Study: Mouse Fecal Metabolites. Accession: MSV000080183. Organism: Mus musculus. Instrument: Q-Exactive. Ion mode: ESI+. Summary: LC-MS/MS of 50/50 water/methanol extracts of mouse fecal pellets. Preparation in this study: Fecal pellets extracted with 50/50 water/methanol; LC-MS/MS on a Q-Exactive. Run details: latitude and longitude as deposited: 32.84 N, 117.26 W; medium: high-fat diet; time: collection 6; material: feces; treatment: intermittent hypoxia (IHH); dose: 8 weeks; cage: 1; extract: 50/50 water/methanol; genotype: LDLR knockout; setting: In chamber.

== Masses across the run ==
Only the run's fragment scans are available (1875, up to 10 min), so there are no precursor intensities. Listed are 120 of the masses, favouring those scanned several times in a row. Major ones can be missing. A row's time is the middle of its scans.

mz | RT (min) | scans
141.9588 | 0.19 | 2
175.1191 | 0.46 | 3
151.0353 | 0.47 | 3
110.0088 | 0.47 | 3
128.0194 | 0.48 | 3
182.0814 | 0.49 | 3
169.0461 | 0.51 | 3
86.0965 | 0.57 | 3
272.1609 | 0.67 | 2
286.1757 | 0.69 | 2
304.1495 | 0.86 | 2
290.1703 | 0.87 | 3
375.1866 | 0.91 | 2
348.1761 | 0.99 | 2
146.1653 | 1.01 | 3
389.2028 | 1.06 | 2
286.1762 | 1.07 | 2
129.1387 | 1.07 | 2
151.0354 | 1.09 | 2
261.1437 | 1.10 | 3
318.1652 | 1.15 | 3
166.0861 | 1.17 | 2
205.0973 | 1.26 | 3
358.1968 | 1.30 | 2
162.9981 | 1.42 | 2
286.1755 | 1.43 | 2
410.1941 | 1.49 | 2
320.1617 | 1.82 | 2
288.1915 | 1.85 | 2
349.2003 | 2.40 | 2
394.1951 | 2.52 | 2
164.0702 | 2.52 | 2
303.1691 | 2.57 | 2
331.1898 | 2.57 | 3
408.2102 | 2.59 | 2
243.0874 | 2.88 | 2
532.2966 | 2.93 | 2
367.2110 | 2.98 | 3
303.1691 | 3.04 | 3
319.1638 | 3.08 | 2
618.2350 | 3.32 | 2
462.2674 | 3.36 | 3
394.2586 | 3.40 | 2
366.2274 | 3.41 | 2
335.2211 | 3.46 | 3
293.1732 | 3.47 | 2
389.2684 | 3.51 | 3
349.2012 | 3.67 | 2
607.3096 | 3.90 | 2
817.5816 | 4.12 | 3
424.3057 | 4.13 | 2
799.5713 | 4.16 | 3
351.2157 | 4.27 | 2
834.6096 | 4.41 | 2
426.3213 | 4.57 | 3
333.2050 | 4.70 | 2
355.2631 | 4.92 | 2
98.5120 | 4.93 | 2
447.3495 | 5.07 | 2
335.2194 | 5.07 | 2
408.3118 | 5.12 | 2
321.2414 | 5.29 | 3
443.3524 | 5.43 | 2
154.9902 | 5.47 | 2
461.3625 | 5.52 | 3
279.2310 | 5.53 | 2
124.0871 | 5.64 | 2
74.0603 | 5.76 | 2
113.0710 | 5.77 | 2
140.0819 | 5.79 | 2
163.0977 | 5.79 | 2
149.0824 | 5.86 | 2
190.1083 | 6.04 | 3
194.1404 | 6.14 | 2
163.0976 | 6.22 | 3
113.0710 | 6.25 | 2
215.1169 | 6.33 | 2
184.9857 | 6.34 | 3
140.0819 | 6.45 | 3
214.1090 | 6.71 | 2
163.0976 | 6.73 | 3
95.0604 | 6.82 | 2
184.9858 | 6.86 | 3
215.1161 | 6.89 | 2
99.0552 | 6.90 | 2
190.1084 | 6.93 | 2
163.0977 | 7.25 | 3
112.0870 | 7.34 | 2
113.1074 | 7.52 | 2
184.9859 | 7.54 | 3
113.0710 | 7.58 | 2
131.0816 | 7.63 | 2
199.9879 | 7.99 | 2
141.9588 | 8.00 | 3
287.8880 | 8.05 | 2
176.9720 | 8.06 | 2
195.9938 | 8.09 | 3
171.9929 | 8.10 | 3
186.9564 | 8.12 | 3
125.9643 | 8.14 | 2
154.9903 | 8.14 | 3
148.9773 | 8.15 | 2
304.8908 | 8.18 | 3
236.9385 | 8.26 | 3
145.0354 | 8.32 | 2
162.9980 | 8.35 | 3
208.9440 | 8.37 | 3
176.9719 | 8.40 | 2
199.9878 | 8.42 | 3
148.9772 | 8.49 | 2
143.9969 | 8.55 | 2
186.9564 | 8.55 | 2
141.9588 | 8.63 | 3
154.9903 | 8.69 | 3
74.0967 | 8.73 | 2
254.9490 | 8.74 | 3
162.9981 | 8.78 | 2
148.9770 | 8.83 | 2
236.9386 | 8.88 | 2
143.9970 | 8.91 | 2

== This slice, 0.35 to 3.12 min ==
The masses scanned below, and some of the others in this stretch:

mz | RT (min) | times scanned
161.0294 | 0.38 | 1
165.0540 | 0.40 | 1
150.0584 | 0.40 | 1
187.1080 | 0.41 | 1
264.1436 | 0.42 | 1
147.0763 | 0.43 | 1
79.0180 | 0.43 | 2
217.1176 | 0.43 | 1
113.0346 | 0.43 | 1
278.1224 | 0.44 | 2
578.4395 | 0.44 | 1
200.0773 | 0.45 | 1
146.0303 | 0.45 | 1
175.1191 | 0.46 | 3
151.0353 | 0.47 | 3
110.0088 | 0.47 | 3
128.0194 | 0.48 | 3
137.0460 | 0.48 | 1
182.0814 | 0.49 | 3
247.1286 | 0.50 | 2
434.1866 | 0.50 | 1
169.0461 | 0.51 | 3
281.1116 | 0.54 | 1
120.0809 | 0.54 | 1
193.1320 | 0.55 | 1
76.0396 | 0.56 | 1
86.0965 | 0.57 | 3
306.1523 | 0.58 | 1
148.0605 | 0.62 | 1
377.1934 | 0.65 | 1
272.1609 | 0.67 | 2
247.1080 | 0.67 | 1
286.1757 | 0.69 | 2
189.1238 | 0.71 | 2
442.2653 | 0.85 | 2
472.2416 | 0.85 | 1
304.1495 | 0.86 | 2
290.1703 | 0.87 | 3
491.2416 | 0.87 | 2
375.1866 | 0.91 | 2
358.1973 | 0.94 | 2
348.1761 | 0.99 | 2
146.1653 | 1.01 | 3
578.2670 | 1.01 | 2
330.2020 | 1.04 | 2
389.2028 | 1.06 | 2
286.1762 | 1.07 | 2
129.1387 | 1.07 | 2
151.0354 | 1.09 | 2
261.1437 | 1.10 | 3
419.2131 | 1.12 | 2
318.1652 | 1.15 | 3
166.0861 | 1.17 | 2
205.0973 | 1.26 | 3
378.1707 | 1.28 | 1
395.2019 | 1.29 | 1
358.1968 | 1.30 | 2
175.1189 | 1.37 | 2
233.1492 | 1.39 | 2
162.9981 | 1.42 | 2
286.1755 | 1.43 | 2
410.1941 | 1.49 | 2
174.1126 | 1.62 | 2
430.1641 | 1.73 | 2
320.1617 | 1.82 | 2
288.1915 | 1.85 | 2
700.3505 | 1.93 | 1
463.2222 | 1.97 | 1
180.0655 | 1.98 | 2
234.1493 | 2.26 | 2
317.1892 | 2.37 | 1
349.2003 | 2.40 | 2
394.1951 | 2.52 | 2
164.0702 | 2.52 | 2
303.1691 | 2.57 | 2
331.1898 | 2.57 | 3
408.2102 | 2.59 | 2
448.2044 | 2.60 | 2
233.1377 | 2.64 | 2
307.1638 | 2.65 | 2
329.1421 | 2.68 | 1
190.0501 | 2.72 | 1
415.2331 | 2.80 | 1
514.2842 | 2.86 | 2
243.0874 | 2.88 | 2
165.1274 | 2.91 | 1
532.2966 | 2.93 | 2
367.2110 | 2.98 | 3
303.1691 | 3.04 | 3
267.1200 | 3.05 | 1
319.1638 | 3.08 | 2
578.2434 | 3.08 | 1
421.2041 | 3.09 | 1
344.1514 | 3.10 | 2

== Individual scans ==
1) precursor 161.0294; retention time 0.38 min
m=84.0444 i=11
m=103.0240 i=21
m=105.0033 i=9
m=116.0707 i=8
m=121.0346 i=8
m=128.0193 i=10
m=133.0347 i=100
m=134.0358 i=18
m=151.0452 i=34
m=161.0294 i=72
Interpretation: Probably not a sample metabolite as such: magnesium adduct ion, MgC4H9O5+.

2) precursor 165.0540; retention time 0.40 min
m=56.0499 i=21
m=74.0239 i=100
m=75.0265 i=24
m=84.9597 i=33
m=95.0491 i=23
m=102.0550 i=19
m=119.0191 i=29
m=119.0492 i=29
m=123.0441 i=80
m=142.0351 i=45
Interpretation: Ion formula C9H9O3+; adduct and structure open. This scan alone may not settle the call. Much of the strong signal is not assigned to this ion.

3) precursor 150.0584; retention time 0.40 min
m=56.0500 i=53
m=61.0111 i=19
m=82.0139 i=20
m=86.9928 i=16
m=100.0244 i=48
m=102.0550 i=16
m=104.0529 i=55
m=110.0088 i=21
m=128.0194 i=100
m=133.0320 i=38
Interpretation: Ion formula C5H12NO2S+; adduct and structure open. Much of the strong signal is not assigned to this ion.

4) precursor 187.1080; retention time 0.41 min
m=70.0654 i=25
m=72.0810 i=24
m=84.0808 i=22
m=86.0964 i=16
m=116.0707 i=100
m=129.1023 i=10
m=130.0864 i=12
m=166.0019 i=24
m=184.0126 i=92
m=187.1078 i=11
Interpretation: [M+H]+ of C8H14N2O3; probably Alanyl-proline, CC(N)C(=O)N1CCCC1C(=O)O or a near isomer. Class: Carboxylic acids and derivatives.
Peak formulas, by exact mass: 70.0654: C4H8N+; 72.0810: C4H10N+; 84.0808: C5H10N+; 86.0964: C5H12N+; 116.0707: C5H10NO2+ loss of C3H5NO; 129.1023: C6H13N2O+ loss of C2H2O2; 130.0864: C6H12NO2+ loss of C2H3NO; 187.1078: C8H15N2O3+ precursor

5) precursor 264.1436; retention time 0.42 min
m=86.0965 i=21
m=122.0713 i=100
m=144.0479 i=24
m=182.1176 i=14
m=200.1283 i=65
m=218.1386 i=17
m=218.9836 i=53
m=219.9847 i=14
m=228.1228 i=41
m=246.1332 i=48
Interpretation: C11H22NO6+; most likely C11H21NO6 as [M+H]+. No structure assigned.
Peak formulas, by exact mass: 86.0965: C5H12N+; 182.1176: C10H16NO2+; 200.1283: C10H18NO3+ loss of CH2O2 + H2O; 218.1386: C10H20NO4+ loss of CH2O2; 228.1228: C11H18NO4+ loss of 2 H2O; 246.1332: C11H20NO5+ loss of H2O
Ranked candidates for C11H21NO6 [M+H]+: CC(C)CC(NCC(=O)C(O)C(O)CO)C(=O)O (0.19); CC(C)CC(NCC1(O)OCC(O)C1O)C(=O)O (in silico) (0.06); other (0.75)

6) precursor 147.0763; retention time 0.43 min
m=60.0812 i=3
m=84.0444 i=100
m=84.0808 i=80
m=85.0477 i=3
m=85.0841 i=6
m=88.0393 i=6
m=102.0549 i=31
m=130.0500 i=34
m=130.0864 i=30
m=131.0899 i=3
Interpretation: C5H11N2O3+; most likely C5H10N2O3 as [M+H]+. No structure assigned.
Peak formulas, by exact mass: 84.0444: C4H6NO+ loss of CH5NO2; 88.0393: C3H6NO2+ loss of C2H5NO; 102.0549: C4H8NO2+ loss of CH3NO; 130.0500: C5H8NO3+ loss of NH3

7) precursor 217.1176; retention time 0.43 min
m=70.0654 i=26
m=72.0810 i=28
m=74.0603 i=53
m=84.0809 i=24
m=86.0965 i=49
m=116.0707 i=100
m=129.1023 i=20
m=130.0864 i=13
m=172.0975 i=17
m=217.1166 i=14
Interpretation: C9H17N2O4+; most likely C9H16N2O4 as [M+H]+. No structure assigned. Class: Carboxylic acids and derivatives.
Peak formulas, by exact mass: 70.0654: C4H8N+; 72.0810: C4H10N+; 74.0603: C3H8NO+; 84.0809: C5H10N+; 86.0965: C5H12N+; 116.0707: C5H10NO2+; 129.1023: C6H13N2O+ loss of C3H4O3; 130.0864: C6H12NO2+ loss of C3H5NO2; 172.0975: C8H14NO3+ loss of CH3NO; 217.1166: C9H17N2O4+ precursor
Ranked candidates for C9H16N2O4 [M+H]+: H-thr-pro-oh, CC(O)C(N)C(=O)N1CCCC1C(=O)O (0.45); other (0.55)

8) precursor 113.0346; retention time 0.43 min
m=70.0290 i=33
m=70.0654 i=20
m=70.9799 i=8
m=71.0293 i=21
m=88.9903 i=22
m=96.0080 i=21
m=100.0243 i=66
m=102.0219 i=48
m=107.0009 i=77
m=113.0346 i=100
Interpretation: C4H5N2O2+; most likely C4H4N2O2 as [M+H]+. No structure assigned. Much of the strong signal is not assigned to this ion.

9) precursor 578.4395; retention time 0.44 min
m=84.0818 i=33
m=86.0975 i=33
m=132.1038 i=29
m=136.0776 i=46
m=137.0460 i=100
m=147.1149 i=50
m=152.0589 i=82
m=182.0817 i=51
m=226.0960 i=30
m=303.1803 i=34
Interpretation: Small ions: 86.0975 C5H12N+, 84.0818 C5H10N+. Commonly read as 86.0975 (leucine or isoleucine immonium), 84.0818 (lysine or pipecolate immonium), though other structures fit.

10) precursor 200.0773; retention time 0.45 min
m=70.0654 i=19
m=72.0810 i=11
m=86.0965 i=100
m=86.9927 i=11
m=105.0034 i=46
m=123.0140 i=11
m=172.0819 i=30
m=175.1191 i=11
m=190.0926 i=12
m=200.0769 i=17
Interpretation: Mass differences fit CO to 172.0819.

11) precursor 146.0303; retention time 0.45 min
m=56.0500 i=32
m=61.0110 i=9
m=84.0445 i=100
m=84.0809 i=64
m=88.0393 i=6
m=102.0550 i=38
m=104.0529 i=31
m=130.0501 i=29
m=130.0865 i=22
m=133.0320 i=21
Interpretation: Small ions: 88.0393 C3H6NO2+.

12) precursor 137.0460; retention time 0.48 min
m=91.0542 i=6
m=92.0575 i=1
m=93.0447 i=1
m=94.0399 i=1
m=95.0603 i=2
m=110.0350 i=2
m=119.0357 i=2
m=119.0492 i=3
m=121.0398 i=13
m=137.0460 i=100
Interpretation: C5H5N4O+; most likely C5H4N4O as [M+H]+. No structure assigned.

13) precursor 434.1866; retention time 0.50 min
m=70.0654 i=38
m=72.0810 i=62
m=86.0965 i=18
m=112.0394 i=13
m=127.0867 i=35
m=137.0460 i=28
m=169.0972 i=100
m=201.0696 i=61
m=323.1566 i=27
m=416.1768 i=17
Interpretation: C17H32N5O4S2+; most likely C17H31N5O4S2 as [M+H]+. No structure assigned. Class: Carboxylic acids and derivatives.
Peak formulas, by exact mass: 70.0654: C4H8N+; 72.0810: C4H10N+; 86.0965: C5H12N+; 112.0394: C5H6NO2+; 127.0867: C6H11N2O+; 169.0972: C8H13N2O2+; 323.1566: C12H27N4O2S2+; 416.1768: C17H30N5O3S2+ loss of H2O

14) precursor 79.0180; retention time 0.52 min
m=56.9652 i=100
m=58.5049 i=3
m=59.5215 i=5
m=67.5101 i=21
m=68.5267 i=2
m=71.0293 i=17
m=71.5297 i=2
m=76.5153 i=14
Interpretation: Tentative composition C5H3O+. Possibly formed in the source. Much of the strong signal is not assigned to this ion.

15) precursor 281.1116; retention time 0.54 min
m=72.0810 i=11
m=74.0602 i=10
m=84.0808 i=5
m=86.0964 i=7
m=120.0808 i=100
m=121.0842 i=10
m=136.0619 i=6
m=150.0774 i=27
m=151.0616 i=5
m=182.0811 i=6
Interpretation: [M+H]+ of C13H16N2O5; probably H-phe-asp-oh, NC(Cc1ccccc1)C(=O)NC(CC(=O)O)C(=O)O or a near isomer. Class: Carboxylic acids and derivatives.
Peak formulas, by exact mass: 72.0810: C4H10N+; 74.0602: C3H8NO+; 84.0808: C5H10N+; 86.0964: C5H12N+; 120.0808: C8H10N+; 182.0811: C9H12NO3+ loss of C4H5NO2

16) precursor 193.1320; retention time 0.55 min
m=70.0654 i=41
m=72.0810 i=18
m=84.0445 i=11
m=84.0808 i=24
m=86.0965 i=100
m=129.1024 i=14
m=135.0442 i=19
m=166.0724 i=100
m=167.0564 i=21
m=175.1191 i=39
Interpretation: C9H18N2NaO+; most likely C9H18N2O as [M+Na]+. No structure assigned. This ion alone may not settle the call.
Peak formulas, by exact mass: 70.0654: C4H8N+; 72.0810: C4H10N+; 84.0445: C4H6NO+; 84.0808: C5H10N+; 86.0965: C5H12N+; 129.1024: C6H13N2O+ loss of C3H5Na

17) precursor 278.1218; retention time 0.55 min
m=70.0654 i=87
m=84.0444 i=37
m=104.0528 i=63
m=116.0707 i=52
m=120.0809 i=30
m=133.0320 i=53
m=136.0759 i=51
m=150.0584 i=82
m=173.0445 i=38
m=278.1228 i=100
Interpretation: Tentative composition C11H20NO7+. This scan alone may not settle the call.
Peak formulas, by exact mass: 70.0654: C4H8N+; 84.0444: C4H6NO+; 116.0707: C5H10NO2+; 120.0809: C8H10N+; 136.0759: C8H10NO+; 173.0445: C7H9O5+; 278.1228: C11H20NO7+ precursor
Ranked candidates for C11H20NO7 [M]+: C[N+](C)(C)CCOC(=O)CC(O)(CC(=O)O)C(=O)O (0.19); C[N+](C)(C)CCOC(=O)C(O)(CC(=O)O)CC(=O)O (0.07); C[N+](C)(C)CCOC(=O)CC(C(=O)O)C(O)C(=O)O (0.07); C[N+](C)(C)CCOC(=O)C(O)C(CC(=O)O)C(=O)O (0.04); other (0.63)

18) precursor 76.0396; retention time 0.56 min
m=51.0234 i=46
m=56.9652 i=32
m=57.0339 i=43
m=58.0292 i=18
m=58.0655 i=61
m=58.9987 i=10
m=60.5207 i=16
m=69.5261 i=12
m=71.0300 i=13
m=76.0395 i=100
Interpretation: Ion formula C2H6NO2+; adduct and structure open. Possibly formed in the source. Much of the strong signal is not assigned to this ion.

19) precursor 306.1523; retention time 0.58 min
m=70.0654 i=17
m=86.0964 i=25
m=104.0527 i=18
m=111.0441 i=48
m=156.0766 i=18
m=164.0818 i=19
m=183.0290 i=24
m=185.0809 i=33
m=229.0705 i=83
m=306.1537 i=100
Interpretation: Tentative composition C13H24NO7+. This scan alone may not settle the call.
Peak formulas, by exact mass: 70.0654: C4H8N+; 86.0964: C5H12N+; 111.0441: C6H7O2+; 185.0809: C9H13O4+; 229.0705: C10H13O6+; 306.1537: C13H24NO7+ precursor

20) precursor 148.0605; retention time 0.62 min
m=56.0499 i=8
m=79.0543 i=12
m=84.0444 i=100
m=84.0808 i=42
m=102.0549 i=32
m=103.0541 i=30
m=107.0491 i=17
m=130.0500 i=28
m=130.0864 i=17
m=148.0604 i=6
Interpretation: [M+H]+ of C5H9NO4; probably glutamic acid, NC(CCC(=O)O)C(=O)O or a near isomer.
Peak formulas, by exact mass: 56.0499: C3H6N+ loss of C2H4O4; 84.0444: C4H6NO+ loss of CH2O2 + H2O; 102.0549: C4H8NO2+ loss of CH2O2; 130.0500: C5H8NO3+ loss of H2O; 148.0604: C5H10NO4+ precursor
Ranked candidates for C5H9NO4 [M+H]+: glutamic acid, NC(CCC(=O)O)C(=O)O (0.49); other (0.51)

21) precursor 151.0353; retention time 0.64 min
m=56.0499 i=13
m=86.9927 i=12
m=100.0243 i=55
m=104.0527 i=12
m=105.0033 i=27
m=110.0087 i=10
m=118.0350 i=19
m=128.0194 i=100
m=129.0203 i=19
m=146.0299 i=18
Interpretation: Probably not a sample metabolite as such: magnesium adduct ion, MgC5H7N2O2+.

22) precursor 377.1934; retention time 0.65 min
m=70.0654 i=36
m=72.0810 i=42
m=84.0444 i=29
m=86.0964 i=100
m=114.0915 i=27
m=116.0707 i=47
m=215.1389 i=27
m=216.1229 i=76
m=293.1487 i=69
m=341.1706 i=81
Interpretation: Tentative composition C16H29N2O8+.
Peak formulas, by exact mass: 70.0654: C4H8N+; 72.0810: C4H10N+; 84.0444: C4H6NO+; 86.0964: C5H12N+; 114.0915: C6H12NO+; 116.0707: C5H10NO2+; 215.1389: C10H19N2O3+; 216.1229: C10H18NO4+; 293.1487: C15H21N2O4+; 341.1706: C16H25N2O6+ loss of 2 H2O

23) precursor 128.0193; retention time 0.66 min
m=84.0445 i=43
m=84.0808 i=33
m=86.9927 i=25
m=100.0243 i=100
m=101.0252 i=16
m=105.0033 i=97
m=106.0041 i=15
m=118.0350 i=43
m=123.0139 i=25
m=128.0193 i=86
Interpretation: Probably not a sample metabolite as such: magnesium adduct ion, MgC3H6NO3+.

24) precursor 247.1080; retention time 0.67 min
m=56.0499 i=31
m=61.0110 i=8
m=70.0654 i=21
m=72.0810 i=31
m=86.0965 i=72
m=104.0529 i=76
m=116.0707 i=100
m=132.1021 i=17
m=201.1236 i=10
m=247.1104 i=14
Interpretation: Tentative composition C13H15N2O3+. The call may need more than this one scan.
Peak formulas, by exact mass: 56.0499: C3H6N+; 70.0654: C4H8N+; 72.0810: C4H10N+; 116.0707: C5H10NO2+; 247.1104: C13H15N2O3+ precursor

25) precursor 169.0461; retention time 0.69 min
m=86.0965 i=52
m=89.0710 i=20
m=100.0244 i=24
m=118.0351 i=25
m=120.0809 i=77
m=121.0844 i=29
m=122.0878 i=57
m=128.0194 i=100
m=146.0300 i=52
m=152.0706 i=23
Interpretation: No confident match or formula.

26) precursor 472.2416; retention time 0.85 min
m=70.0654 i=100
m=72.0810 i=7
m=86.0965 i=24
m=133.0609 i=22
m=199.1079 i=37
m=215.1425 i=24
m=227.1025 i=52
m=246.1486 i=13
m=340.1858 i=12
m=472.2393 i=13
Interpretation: C20H34N5O8+; most likely C20H33N5O8 as [M+H]+. No structure assigned.
Peak formulas, by exact mass: 70.0654: C4H8N+; 72.0810: C4H10N+; 86.0965: C5H12N+; 133.0609: C4H9N2O3+; 199.1079: C9H15N2O3+; 215.1425: C15H19O+; 227.1025: C10H15N2O4+; 246.1486: C15H20NO2+; 340.1858: C16H26N3O5+; 472.2393: C20H34N5O8+ precursor

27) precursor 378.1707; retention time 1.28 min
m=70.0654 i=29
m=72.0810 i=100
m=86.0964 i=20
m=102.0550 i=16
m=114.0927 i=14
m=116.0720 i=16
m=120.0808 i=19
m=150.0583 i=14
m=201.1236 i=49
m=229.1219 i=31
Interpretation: C15H28N3O6S+; most likely C15H27N3O6S as [M+H]+. No structure assigned.
Peak formulas, by exact mass: 70.0654: C4H8N+; 72.0810: C4H10N+; 86.0964: C5H12N+; 102.0550: C4H8NO2+; 120.0808: C8H10N+; 150.0583: C5H12NO2S+; 201.1236: C9H17N2O3+; 229.1219: C13H15N3O+•
Ranked candidates for C15H27N3O6S [M+H]+: Val-Glu-Met, CSCCC(NC(=O)C(CCC(=O)O)NC(=O)C(N)C(C)C)C(=O)O (0.50); other (0.50)

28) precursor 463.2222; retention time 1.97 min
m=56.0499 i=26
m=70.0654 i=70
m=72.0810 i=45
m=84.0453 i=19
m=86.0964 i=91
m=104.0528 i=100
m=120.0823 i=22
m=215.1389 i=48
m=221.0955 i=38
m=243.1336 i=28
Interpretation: C19H35N4O7S+; most likely C19H34N4O7S as [M+H]+. No structure assigned.
Peak formulas, by exact mass: 56.0499: C3H6N+; 70.0654: C4H8N+; 72.0810: C4H10N+; 84.0453: C4H6NO+; 86.0964: C5H12N+; 104.0528: C4H10NS+; 215.1389: C10H19N2O3+; 243.1336: C11H19N2O4+
Ranked candidates for C19H34N4O7S [M+H]+: CSCCC(NC(=O)C(CC(C)C)NC(=O)C(N)CCC(=O)O)C(=O)NC(C)C(=O)O (in silico) (0.13); CCC(C)C(NC(=O)C(N)CCC(=O)O)C(=O)NC(CCSC)C(=O)NC(C)C(=O)O (in silico) (0.03); other (0.84)

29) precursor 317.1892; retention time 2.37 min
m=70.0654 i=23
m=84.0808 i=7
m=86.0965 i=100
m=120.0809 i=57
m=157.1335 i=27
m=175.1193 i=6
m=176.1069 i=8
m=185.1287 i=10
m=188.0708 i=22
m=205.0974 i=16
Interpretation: Small ions: 86.0965 C5H12N+, 84.0808 C5H10N+, 70.0654 C4H8N+. Commonly read as 86.0965 (leucine or isoleucine immonium), 70.0654 (proline immonium), though other structures fit. Tentative formulas, best first: C15H29N2O3S+, score 0.19.

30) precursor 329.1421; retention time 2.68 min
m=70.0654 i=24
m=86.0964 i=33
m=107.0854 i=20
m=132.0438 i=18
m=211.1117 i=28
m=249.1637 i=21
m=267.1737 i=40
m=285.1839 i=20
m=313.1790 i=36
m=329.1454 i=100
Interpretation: Small ions: 107.0854 C8H11+, 86.0964 C5H12N+, 70.0654 C4H8N+. Commonly read as 86.0964 (leucine or isoleucine immonium), 70.0654 (proline immonium), though other structures fit.

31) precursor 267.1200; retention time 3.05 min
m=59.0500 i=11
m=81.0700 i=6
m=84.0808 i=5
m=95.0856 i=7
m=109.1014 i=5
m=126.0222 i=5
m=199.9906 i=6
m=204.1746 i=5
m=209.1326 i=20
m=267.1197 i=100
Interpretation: Small ions: 109.1014 C8H13+, 95.0856 C7H11+, 84.0808 C5H10N+, 81.0700 C6H9+, 59.0500 C3H7O+. Commonly read as 84.0808 (lysine or pipecolate immonium), though other structures fit.

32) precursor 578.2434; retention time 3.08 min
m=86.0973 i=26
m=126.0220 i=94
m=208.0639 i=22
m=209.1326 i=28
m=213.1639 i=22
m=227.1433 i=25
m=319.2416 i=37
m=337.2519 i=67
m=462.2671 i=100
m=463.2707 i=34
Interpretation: [M+H-H2O]+ of C26H45NO10S2; a weak lead is 3-Sulfocholyltaurine, CC(CCC(=O)NCCS(=O)(=O)O)C1CCC2C3C(O)CC4CC(OS(=O)(=O)O)CCC4(C)C3CC(O)C12C or something close to it. Class: Steroids and steroid derivatives.
Peak formulas, by exact mass: 86.0973: C5H12N+; 126.0220: C2H8NO3S+; 208.0639: C7H14NO4S+; 209.1326: C16H17+; 213.1639: C16H21+; 227.1433: C16H19O+; 319.2416: C24H31+; 337.2519: C24H33O+; 462.2671: C22H40NO9+
Ranked candidates: 3-Sulfocholyltaurine, CC(CCC(=O)NCCS(=O)(=O)O)C1CCC2C3C(O)CC4CC(OS(=O)(=O)O)CCC4(C)C3CC(O)C12C as [M+H-H2O]+ (0.20); CC(CCC(=O)NCCS(=O)(=O)O)C1CCC2C3C(OS(=O)(=O)O)CC4CC(O)CCC4(C)C3CC(O)C12C as [M+H-H2O]+ (0.07); CC(CCC(=O)NCCS(=O)(=O)O)C1CCC2C3C(O)C=C4CC(OS(=O)(=O)O)CCC4(C)C3CCC12C as [M+H]+ (0.06); other (0.67)

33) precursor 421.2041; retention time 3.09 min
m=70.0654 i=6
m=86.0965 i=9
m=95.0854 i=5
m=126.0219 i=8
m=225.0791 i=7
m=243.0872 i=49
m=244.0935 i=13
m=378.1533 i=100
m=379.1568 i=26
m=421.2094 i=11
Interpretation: Small ions: 86.0965 C5H12N+, 70.0654 C4H8N+.

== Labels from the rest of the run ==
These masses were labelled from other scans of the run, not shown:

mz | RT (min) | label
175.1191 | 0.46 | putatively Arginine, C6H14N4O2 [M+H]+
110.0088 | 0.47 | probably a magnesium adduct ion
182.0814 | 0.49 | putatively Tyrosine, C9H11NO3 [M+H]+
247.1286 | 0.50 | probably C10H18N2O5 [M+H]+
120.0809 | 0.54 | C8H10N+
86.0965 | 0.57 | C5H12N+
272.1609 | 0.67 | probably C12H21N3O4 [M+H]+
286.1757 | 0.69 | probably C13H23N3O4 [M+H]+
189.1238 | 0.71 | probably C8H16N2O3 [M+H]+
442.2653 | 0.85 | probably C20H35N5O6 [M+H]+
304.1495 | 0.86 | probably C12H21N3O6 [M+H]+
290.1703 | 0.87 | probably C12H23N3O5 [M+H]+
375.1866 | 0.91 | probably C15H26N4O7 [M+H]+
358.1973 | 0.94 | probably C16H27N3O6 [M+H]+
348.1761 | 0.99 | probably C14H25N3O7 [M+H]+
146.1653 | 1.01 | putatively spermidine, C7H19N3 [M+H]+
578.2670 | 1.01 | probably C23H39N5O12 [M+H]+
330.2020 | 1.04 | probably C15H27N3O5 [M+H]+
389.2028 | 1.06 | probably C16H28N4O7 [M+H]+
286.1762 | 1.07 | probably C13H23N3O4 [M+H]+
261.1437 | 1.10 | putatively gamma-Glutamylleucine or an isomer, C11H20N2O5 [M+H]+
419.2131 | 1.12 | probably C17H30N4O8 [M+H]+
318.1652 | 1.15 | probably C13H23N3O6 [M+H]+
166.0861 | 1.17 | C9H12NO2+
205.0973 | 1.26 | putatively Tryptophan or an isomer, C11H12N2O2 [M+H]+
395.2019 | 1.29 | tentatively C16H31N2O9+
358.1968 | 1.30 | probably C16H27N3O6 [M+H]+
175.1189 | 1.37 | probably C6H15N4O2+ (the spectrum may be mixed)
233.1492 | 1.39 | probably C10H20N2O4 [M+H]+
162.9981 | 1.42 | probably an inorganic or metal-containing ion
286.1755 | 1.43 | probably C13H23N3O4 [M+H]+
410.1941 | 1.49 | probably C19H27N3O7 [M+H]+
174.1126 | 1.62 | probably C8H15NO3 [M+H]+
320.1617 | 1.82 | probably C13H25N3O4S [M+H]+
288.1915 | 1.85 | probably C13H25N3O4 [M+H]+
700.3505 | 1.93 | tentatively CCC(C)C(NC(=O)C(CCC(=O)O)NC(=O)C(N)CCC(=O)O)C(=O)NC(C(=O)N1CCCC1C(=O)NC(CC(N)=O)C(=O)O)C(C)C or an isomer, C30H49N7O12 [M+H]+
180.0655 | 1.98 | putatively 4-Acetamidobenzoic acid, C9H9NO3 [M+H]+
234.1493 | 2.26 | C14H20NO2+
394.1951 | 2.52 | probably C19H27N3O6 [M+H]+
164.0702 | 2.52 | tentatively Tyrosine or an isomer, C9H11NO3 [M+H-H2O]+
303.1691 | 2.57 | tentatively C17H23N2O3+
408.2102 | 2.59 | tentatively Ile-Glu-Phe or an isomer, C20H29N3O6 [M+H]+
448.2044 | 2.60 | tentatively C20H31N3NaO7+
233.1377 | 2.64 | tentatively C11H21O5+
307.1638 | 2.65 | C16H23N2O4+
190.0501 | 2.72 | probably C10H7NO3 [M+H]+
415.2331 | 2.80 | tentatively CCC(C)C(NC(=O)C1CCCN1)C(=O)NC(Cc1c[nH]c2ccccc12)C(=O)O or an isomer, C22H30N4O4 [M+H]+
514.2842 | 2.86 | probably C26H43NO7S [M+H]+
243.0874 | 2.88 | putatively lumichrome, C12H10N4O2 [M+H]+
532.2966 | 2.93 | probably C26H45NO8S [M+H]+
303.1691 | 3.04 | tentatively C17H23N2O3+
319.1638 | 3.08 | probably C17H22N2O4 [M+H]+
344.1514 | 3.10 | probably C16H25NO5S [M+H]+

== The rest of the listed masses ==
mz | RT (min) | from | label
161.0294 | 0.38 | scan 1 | probably a magnesium adduct ion
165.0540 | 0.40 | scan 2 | probably C9H9O3+ (the spectrum may be mixed)
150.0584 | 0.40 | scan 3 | probably C5H12NO2S+ (the spectrum may be mixed)
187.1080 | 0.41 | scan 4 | likely Alanyl-proline or an isomer, C8H14N2O3 [M+H]+
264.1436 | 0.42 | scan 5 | probably C11H21NO6 [M+H]+
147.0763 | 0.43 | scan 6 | probably C5H10N2O3 [M+H]+
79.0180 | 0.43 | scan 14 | tentatively C5H3O+ (the spectrum may be mixed)
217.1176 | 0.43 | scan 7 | probably C9H16N2O4 [M+H]+
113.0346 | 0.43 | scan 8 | probably C4H4N2O2 [M+H]+ (the spectrum may be mixed)
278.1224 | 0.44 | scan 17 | tentatively C11H20NO7+
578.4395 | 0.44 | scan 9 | unknown
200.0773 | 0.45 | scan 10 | unknown
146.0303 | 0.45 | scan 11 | unknown
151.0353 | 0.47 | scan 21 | probably a magnesium adduct ion
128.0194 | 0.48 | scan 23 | probably a magnesium adduct ion
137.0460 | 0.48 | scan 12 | probably C5H4N4O [M+H]+
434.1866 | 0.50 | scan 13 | probably C17H31N5O4S2 [M+H]+
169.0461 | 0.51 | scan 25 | unknown
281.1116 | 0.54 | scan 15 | likely H-phe-asp-oh or an isomer, C13H16N2O5 [M+H]+
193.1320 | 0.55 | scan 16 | probably C9H18N2O [M+Na]+
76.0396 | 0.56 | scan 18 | probably C2H6NO2+ (the spectrum may be mixed)
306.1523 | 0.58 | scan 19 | tentatively C13H24NO7+
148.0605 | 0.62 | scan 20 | likely glutamic acid or an isomer, C5H9NO4 [M+H]+
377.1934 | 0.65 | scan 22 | tentatively C16H29N2O8+
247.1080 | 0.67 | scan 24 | tentatively C13H15N2O3+
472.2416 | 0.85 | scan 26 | probably C20H33N5O8 [M+H]+
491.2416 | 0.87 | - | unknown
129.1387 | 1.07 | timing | probably [M+H-NH3]+ of the molecule that gives 146.1653 (putatively spermidine)
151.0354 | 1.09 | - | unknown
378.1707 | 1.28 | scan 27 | probably C15H27N3O6S [M+H]+
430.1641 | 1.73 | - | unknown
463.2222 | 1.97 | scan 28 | probably C19H34N4O7S [M+H]+
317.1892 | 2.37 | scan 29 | unknown
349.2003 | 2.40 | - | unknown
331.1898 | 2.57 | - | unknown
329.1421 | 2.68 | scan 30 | unknown
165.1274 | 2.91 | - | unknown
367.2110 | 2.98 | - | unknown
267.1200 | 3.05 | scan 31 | unknown
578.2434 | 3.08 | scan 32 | tentatively 3-Sulfocholyltaurine or an isomer, C26H45NO10S2 [M+H-H2O]+
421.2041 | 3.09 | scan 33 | unknown

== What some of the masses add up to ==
- At 1.01 min, 2 masses probably come from one molecule, putatively spermidine (C7H19N3): 146.1653 [M+H]+ and 129.1387 [M+H-NH3]+.